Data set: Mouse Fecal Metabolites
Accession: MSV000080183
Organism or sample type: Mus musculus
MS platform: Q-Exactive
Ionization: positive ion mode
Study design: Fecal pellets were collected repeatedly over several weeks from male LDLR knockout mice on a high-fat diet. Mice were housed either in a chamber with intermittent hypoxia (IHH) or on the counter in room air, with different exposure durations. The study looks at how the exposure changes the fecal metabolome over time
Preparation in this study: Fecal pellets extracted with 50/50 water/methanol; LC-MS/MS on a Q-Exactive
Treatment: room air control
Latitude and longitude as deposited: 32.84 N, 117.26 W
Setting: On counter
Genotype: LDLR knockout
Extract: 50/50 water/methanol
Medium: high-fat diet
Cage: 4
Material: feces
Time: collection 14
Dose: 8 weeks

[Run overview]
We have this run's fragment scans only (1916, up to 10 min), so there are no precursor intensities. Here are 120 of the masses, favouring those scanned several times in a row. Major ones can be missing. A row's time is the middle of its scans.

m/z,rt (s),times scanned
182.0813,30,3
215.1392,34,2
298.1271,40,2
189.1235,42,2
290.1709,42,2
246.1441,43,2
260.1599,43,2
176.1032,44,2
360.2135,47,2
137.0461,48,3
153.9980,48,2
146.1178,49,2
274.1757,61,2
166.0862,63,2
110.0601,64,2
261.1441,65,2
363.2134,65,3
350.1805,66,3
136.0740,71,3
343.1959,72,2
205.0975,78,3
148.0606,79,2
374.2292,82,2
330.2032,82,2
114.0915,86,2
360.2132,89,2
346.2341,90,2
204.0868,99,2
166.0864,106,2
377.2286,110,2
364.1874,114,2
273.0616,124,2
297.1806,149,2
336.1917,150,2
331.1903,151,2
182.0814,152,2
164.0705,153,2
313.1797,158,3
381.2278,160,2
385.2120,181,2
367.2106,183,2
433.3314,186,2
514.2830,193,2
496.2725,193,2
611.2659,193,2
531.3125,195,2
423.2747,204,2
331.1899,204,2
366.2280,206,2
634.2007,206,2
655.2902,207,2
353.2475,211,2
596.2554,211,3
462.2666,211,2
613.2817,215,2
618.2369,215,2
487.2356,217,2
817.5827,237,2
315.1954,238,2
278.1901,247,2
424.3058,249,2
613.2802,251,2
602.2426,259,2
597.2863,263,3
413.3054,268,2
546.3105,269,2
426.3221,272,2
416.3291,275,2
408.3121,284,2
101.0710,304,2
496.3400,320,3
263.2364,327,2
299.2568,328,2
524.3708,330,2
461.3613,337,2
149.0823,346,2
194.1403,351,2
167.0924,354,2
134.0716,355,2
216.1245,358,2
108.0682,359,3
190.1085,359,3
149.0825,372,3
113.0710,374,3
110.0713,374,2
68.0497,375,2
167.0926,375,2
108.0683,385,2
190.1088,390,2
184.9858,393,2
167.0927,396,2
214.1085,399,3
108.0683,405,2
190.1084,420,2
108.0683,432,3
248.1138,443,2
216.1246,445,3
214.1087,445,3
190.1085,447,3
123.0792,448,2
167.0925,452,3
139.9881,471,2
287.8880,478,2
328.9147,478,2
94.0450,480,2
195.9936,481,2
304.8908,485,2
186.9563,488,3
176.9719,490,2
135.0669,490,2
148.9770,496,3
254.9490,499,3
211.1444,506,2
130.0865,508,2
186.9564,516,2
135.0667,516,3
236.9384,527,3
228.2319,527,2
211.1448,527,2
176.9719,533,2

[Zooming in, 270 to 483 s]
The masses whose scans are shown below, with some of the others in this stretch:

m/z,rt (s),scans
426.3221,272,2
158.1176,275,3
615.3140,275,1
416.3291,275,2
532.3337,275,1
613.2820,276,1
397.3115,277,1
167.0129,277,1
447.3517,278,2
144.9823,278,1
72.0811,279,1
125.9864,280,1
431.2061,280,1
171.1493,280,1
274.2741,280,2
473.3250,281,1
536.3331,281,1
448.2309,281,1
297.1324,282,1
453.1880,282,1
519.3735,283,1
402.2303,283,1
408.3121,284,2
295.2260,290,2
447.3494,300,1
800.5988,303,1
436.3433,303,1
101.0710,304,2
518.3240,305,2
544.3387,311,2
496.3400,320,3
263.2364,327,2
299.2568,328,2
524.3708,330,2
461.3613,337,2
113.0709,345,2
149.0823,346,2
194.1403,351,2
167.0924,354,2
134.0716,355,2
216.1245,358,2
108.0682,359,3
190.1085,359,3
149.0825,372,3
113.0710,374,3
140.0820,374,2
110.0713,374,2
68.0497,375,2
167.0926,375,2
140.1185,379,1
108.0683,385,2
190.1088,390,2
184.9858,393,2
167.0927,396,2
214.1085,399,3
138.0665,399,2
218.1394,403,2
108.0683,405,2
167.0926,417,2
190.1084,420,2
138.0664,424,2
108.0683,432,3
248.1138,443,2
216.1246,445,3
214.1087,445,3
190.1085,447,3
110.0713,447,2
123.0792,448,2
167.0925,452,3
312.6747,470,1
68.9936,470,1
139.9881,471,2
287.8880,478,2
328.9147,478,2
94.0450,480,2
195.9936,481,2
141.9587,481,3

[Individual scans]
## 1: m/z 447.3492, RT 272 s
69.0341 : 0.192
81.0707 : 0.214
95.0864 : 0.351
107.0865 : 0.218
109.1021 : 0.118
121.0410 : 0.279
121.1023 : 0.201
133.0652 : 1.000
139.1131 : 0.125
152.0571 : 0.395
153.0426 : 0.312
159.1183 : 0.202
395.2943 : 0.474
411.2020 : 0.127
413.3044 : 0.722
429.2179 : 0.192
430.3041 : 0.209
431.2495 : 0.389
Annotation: Ion formula probably C28H47O4+. A better scan would help confirm this. Confidence 0.71.
Peaks:
413.3044: C27H41O3+
395.2943: C27H39O2+
133.0652: C9H9O+
109.1021: C8H13+
107.0865: C8H11+
95.0864: C7H11+
81.0707: C6H9+
69.0341: C4H5O+

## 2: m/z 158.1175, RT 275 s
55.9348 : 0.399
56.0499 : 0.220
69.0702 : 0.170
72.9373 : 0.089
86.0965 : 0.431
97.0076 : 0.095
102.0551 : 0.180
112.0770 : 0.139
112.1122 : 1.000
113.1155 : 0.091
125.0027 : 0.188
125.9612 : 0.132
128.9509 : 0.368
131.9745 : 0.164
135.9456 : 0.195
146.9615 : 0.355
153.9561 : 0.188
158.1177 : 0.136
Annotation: Likely formula C8H15NO2 ([M+H]+, ion C8H16NO2+).

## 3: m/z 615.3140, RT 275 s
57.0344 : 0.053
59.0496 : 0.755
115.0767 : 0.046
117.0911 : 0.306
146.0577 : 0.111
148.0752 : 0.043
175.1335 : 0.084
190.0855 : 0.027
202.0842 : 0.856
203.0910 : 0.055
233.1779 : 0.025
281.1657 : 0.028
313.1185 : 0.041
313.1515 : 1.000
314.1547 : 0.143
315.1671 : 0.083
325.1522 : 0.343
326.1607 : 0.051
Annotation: Tentatively Urobilinogen, CCC1=C(C)C(Cc2[nH]c(Cc3[nH]c(CC4NC(=O)C(C)=C4CC)c(C)c3CCC(=O)O)c(CCC(=O)O)c2C)NC1=O (C33H44N4O6, [M+Na]+). Confidence 0.52. Class: Tetrapyrroles and derivatives.
Peaks:
326.1607: C16H24NO6+
202.0842: C10H13NNaO2+
175.1335: C9H19O3+
148.0752: C9H10NO+
146.0577: C7H9NNaO+
117.0911: C6H13O2+
59.0496: C3H7O+
57.0344: C3H5O+
Structure candidates for C33H44N4O6 [M+Na]+, most likely first:
Urobilinogen, CCC1=C(C)C(Cc2[nH]c(Cc3[nH]c(CC4NC(=O)C(C)=C4CC)c(C)c3CCC(=O)O)c(CCC(=O)O)c2C)NC1=O, p=0.52
CCC1=C(C)C(Cc2[nH]c(Cc3[nH]c(CC4NC(=O)C(CC)=C4C)c(C)c3CCC(=O)O)c(CCC(=O)O)c2C)NC1=O, p=0.16
other, p=0.32

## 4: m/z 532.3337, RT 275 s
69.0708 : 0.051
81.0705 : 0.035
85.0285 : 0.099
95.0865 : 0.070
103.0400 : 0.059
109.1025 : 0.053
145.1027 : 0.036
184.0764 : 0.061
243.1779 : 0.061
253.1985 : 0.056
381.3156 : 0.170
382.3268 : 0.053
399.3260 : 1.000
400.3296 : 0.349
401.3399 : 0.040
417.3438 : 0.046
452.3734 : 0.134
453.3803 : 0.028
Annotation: Low-mass fragments fit 85.0285 C4H5O2+, 69.0708 C5H9+. No formula scored well. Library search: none.

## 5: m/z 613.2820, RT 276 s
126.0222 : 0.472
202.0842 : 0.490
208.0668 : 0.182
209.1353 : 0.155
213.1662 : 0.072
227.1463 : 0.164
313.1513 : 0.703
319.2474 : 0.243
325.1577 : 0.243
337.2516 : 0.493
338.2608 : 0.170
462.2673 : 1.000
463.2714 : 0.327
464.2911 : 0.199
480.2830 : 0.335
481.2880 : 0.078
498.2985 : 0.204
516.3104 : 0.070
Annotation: [M+NH4]+ of C26H45NO10S2; a weak lead is 3-Sulfocholyltaurine, CC(CCC(=O)NCCS(=O)(=O)O)C1CCC2C3C(O)CC4CC(OS(=O)(=O)O)CCC4(C)C3CC(O)C12C or something close to it. Confidence 0.51. Class: Steroids and steroid derivatives.
Peaks:
462.2673: C22H40NO9+
338.2608: C24H34O+•
313.1513: C13H29O4S2+
227.1463: C13H23OS+
213.1662: C13H25S+
209.1353: C13H21S+
208.0668: C10H12N2OS+•
126.0222: C2H8NO3S+
Structure candidates for C26H45NO10S2 [M+NH4]+, most likely first:
3-Sulfocholyltaurine, CC(CCC(=O)NCCS(=O)(=O)O)C1CCC2C3C(O)CC4CC(OS(=O)(=O)O)CCC4(C)C3CC(O)C12C, p=0.16
CC(CCC(=O)NCCS(=O)(=O)O)C1CCC2C3C(OS(=O)(=O)O)CC4CC(O)CCC4(C)C3CC(O)C12C, p=0.04
other, p=0.80

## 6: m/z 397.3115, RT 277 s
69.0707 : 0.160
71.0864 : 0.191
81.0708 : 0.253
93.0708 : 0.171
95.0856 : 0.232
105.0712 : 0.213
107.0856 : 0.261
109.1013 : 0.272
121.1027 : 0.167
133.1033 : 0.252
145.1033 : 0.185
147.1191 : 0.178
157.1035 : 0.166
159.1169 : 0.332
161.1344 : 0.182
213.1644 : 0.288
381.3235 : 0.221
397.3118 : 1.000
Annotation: Ion formula C27H41O2+; adduct and structure open. A better scan would help confirm this.

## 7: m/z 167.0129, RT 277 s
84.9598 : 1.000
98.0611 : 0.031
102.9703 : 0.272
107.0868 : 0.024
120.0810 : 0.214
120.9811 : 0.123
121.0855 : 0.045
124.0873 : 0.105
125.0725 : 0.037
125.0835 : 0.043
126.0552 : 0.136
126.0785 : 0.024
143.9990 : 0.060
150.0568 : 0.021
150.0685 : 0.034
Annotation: Likely calcium adduct ion: CaC5H7N2O2+. A better scan would help confirm this. Confidence 0.84.

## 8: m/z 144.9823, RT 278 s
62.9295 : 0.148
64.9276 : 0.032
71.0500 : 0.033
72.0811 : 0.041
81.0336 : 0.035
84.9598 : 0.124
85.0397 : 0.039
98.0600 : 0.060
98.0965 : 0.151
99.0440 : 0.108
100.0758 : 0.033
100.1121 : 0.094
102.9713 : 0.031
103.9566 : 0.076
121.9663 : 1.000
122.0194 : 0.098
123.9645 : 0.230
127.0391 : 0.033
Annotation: Likely inorganic or metal-containing ion. Confidence 0.80.

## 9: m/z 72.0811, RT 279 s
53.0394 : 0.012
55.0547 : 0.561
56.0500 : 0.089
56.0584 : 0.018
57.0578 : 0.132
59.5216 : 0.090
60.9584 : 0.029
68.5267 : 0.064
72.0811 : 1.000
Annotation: Likely formula C4H9N ([M+H]+, ion C4H10N+). Confidence 0.86.
Peaks:
72.0811: precursor
56.0500: C3H6N+ loss of CH4
55.0547: C4H7+ loss of NH3

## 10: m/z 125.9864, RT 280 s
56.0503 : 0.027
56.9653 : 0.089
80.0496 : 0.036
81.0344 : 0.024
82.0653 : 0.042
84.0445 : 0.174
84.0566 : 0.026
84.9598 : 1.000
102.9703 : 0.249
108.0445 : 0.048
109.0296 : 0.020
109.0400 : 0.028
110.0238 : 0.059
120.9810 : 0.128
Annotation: Likely calcium adduct ion: CaC3H4NO2+. Confidence 0.65.

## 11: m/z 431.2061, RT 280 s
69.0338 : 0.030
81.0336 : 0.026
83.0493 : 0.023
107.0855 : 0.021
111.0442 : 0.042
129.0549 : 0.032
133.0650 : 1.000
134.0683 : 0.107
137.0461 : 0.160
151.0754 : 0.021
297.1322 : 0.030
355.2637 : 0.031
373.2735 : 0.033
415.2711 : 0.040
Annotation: Likely formula C24H30O7 ([M+H]+, ion C24H31O7+). Confidence 0.89. Class: Benzene and substituted derivatives.
Peaks:
133.0650: C9H9O+
111.0442: C6H7O2+

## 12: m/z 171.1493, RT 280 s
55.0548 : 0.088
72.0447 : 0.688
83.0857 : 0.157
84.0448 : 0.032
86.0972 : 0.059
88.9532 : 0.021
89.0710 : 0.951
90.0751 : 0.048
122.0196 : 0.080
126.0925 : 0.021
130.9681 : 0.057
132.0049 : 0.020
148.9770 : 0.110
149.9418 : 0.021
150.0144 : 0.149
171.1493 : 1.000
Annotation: Tentatively 3-Cyclohexyl-1,1-dimethylurea, CN(C)C(=O)NC1CCCCC1 (C9H18N2O, [M+H]+). Confidence 0.63. Class: Organic carbonic acids and derivatives.
Peaks:
171.1493: precursor
89.0710: C3H9N2O+ loss of C6H10
86.0972: C5H12N+ loss of C4H7NO
83.0857: C6H11+ loss of C3H8N2O
72.0447: C3H6NO+ loss of C6H13N
55.0548: C4H7+
Structure candidates for C9H18N2O [M+H]+, most likely first:
3-Cyclohexyl-1,1-dimethylurea, CN(C)C(=O)NC1CCCCC1, p=0.63
other, p=0.37

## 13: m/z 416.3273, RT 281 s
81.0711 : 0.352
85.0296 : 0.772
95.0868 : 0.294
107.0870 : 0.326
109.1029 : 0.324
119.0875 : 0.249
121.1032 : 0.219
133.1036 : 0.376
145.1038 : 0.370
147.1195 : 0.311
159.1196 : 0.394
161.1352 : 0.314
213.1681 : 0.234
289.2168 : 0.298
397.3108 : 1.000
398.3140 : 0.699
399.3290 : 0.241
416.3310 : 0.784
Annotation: No formula scored well. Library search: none.

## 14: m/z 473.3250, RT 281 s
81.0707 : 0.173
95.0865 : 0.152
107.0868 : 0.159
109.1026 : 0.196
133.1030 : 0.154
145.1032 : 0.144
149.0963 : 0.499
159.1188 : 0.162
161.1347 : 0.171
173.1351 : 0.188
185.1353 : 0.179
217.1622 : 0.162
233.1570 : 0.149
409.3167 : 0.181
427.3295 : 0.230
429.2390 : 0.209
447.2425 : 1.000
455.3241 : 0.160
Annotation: Ion formula C29H45O5+; adduct and structure open. A better scan would help confirm this. Much of the strong signal is not assigned to this ion.

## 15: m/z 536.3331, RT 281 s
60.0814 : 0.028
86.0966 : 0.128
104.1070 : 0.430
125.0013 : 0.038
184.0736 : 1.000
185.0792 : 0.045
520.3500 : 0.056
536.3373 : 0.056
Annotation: Tentatively the lipid LPC 18:2;O (C26H50NO8P, [M+H]+). Confidence 0.94.
Peaks:
536.3373: precursor
184.0736: C5H15NO4P+
104.1070: C5H14NO+
86.0966: C5H12N+

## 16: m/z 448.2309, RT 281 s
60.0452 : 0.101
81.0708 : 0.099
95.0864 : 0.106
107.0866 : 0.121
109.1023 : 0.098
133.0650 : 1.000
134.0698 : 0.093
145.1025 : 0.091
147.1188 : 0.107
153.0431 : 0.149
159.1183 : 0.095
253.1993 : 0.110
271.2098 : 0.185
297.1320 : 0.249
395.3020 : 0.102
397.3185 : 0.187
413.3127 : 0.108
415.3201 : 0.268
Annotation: Comes out with scan 11, and together they fit one molecule, C24H30O7, as [M+H]+ there and [M+NH4]+ here. From this scan alone: Low-mass fragments fit 95.0864 C7H11+, 81.0708 C6H9+, 60.0452 C2H6NO+. No formula scored well. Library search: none.

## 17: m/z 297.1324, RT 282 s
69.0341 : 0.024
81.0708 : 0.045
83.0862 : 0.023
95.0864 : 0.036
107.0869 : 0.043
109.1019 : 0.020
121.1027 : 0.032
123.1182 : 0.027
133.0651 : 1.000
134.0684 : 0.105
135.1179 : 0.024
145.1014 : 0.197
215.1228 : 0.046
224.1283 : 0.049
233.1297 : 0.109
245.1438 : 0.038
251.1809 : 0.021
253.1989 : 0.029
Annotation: Likely formula C15H20O6 ([M+H]+, ion C15H21O6+). A better scan would help confirm this. Confidence 0.70.
Peaks:
145.1014: C11H13+
133.0651: C9H9O+
81.0708: C6H9+

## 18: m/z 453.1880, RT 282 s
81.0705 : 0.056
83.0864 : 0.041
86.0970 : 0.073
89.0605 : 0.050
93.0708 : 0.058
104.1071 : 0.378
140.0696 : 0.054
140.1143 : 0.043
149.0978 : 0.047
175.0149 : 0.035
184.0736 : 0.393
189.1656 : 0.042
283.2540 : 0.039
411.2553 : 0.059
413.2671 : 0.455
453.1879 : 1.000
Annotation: Comes out with scan 11, and the two masses fit one molecule, C24H30O7, as [M+H]+ there and [M+Na]+ here. Without that clue: Low-mass fragments fit 104.1071 C5H14NO+, 93.0708 C7H9+, 89.0605 C4H9O2+, 86.0970 C5H12N+, 83.0864 C6H11+, 81.0705 C6H9+. Possible markers: 104.1071 (choline). No formula scored well. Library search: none.

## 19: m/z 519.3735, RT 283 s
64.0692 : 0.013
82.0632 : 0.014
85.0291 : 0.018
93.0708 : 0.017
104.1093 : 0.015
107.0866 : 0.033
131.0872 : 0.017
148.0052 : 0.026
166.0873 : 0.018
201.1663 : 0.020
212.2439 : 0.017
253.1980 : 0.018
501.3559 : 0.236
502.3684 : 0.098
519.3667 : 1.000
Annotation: Low-mass fragments fit 93.0708 C7H9+, 85.0291 C4H5O2+. No formula scored well. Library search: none.

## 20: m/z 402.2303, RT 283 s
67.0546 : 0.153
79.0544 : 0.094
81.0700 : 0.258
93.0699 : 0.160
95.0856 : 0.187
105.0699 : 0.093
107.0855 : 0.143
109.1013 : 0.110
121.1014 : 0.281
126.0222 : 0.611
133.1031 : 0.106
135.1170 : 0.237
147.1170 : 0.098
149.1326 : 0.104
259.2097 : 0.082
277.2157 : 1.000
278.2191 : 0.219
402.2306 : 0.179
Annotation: Tentatively the lipid FA 18:3;O amide of taurine (C20H35NO5S, [M+H]+). Confidence 0.62.
Peaks:
402.2306: precursor
277.2157: C18H29O2+
259.2097: C15H31OS+
149.1326: C11H17+
147.1170: C11H15+
135.1170: C10H15+
126.0222: C2H8NO3S+
121.1014: C9H13+
109.1013: C8H13+
107.0855: C8H11+
105.0699: C8H9+
95.0856: C7H11+
93.0699: C7H9+
81.0700: C6H9+
79.0544: C6H7+
67.0546: C5H7+

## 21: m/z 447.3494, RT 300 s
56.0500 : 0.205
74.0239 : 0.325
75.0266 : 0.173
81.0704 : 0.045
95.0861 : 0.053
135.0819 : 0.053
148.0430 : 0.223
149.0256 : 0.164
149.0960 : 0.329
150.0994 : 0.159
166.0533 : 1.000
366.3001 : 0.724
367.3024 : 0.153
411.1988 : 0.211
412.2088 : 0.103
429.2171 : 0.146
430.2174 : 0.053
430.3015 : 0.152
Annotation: Ion formula probably C28H47O4+. A better scan would help confirm this. Much of the strong signal is not assigned to this ion.

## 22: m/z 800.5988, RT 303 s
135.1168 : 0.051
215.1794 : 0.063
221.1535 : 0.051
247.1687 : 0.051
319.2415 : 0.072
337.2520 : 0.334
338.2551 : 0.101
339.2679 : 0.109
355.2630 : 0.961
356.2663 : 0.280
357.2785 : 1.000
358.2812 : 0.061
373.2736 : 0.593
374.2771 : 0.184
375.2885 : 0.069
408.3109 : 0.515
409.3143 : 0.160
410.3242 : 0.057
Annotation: Ion formula probably C48H82NO8+. This ion alone may not settle the call. Confidence 0.54.
Peaks:
410.3242: C24H44NO4+
408.3109: C24H42NO4+
375.2885: C24H39O3+
373.2736: C24H37O3+
357.2785: C24H37O2+
355.2630: C24H35O2+
339.2679: C24H35O+
337.2520: C24H33O+
319.2415: C24H31+
247.1687: C16H23O2+
221.1535: C14H21O2+
215.1794: C16H23+
135.1168: C10H15+

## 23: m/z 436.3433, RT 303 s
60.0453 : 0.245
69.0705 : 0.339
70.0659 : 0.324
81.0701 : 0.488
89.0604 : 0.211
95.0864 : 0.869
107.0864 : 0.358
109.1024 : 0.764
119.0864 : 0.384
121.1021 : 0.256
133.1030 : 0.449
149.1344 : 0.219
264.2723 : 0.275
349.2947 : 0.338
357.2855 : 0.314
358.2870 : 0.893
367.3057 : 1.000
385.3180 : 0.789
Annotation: Ion formula probably C26H46NO4+. Confidence 0.89.
Peaks:
358.2870: C24H38O2+•
121.1021: C9H13+
119.0864: C9H11+
107.0864: C8H11+
95.0864: C7H11+
81.0701: C6H9+
69.0705: C5H9+

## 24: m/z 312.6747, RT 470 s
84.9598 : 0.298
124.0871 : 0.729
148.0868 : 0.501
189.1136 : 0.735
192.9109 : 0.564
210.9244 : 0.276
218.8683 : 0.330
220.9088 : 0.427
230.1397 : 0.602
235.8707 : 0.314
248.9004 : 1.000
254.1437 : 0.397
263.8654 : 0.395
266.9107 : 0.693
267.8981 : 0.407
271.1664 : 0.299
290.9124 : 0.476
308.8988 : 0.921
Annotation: Likely inorganic or metal-containing ion. A better scan would help confirm this. Confidence 0.77.

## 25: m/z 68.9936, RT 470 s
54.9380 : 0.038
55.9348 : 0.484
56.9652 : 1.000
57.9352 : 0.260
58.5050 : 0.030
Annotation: Likely inorganic or metal-containing ion. Confidence 0.80.

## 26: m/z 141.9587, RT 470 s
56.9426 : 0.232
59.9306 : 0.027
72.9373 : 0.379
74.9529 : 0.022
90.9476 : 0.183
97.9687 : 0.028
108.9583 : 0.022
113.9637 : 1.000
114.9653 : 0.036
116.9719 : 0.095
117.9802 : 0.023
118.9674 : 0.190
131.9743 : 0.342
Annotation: Likely inorganic or metal-containing ion. Confidence 0.80.

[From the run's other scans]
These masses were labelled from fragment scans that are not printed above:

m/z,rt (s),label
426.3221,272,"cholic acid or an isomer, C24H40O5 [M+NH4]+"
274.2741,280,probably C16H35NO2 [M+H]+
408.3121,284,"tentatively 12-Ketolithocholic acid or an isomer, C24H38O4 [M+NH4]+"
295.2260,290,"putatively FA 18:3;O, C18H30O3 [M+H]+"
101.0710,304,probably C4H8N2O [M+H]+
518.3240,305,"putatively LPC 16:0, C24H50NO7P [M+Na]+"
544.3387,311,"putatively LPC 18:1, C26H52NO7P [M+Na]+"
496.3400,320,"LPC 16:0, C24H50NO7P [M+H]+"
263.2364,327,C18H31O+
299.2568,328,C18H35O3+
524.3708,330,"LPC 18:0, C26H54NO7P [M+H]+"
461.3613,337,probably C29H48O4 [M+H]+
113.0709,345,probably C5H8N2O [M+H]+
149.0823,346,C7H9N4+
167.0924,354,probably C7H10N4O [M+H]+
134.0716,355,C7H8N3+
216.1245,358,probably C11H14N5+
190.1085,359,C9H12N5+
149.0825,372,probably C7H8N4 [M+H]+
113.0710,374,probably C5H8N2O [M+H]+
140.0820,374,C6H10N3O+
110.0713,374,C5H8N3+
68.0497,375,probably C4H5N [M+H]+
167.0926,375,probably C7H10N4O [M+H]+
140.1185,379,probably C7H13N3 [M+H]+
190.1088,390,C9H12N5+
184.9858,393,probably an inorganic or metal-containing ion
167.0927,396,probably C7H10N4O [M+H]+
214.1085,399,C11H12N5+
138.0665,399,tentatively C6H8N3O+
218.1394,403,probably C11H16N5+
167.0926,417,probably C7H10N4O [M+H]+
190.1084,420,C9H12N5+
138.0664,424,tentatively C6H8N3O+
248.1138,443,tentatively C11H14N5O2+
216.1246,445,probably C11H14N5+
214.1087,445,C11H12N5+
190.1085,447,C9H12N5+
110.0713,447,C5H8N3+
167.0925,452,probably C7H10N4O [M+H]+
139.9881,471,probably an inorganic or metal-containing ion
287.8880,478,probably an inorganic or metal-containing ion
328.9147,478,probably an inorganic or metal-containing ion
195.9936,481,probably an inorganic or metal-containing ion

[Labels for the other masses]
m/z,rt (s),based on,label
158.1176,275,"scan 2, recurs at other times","probably C8H15NO2 [M+H]+ (perhaps background, or a peak's tail)"
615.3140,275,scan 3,"tentatively Urobilinogen, C33H44N4O6 [M+Na]+"
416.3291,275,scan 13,not assigned
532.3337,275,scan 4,not assigned
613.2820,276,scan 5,"tentatively 3-Sulfocholyltaurine or an isomer, C26H45NO10S2 [M+NH4]+"
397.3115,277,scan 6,probably C27H41O2+
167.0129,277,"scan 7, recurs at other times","probably a calcium adduct ion (perhaps background, or a peak's tail)"
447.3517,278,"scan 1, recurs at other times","tentatively C28H47O4+ (perhaps background, or a peak's tail)"
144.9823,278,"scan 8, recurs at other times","probably an inorganic or metal-containing ion (perhaps background, or a peak's tail)"
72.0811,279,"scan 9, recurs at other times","probably C4H9N [M+H]+ (perhaps background, or a peak's tail)"
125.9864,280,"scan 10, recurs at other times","probably a calcium adduct ion (perhaps background, or a peak's tail)"
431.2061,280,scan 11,probably C24H30O7 [M+H]+
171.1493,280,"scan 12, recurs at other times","tentatively 3-Cyclohexyl-1,1-dimethylurea, C9H18N2O [M+H]+ (perhaps background, or a peak's tail)"
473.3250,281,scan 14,probably C29H45O5+ (the spectrum may be mixed)
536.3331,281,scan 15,"tentatively LPC 18:2;O, C26H50NO8P [M+H]+"
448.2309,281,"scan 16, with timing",probably [M+NH4]+ of the molecule that gives 431.2061 (C24H30O7)
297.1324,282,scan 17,probably C15H20O6 [M+H]+
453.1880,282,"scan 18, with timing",probably [M+Na]+ of the molecule that gives 431.2061 (C24H30O7)
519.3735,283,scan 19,not assigned
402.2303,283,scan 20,"tentatively FA 18:3;O amide of taurine, C20H35NO5S [M+H]+"
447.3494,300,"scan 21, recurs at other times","tentatively C28H47O4+ (the spectrum may be mixed) (perhaps background, or a peak's tail)"
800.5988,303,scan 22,tentatively C48H82NO8+
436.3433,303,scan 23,tentatively C26H46NO4+
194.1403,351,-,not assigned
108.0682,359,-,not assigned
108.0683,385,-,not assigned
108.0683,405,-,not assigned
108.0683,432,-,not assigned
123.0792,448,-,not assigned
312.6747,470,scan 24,probably an inorganic or metal-containing ion
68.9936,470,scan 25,probably an inorganic or metal-containing ion
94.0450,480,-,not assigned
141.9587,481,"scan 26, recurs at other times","probably an inorganic or metal-containing ion (perhaps background, or a peak's tail)"

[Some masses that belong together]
- At 280 s, 3 masses probably come from one molecule, C24H30O7: 431.2061 [M+H]+, 453.1880 [M+Na]+ and 448.2309 [M+NH4]+.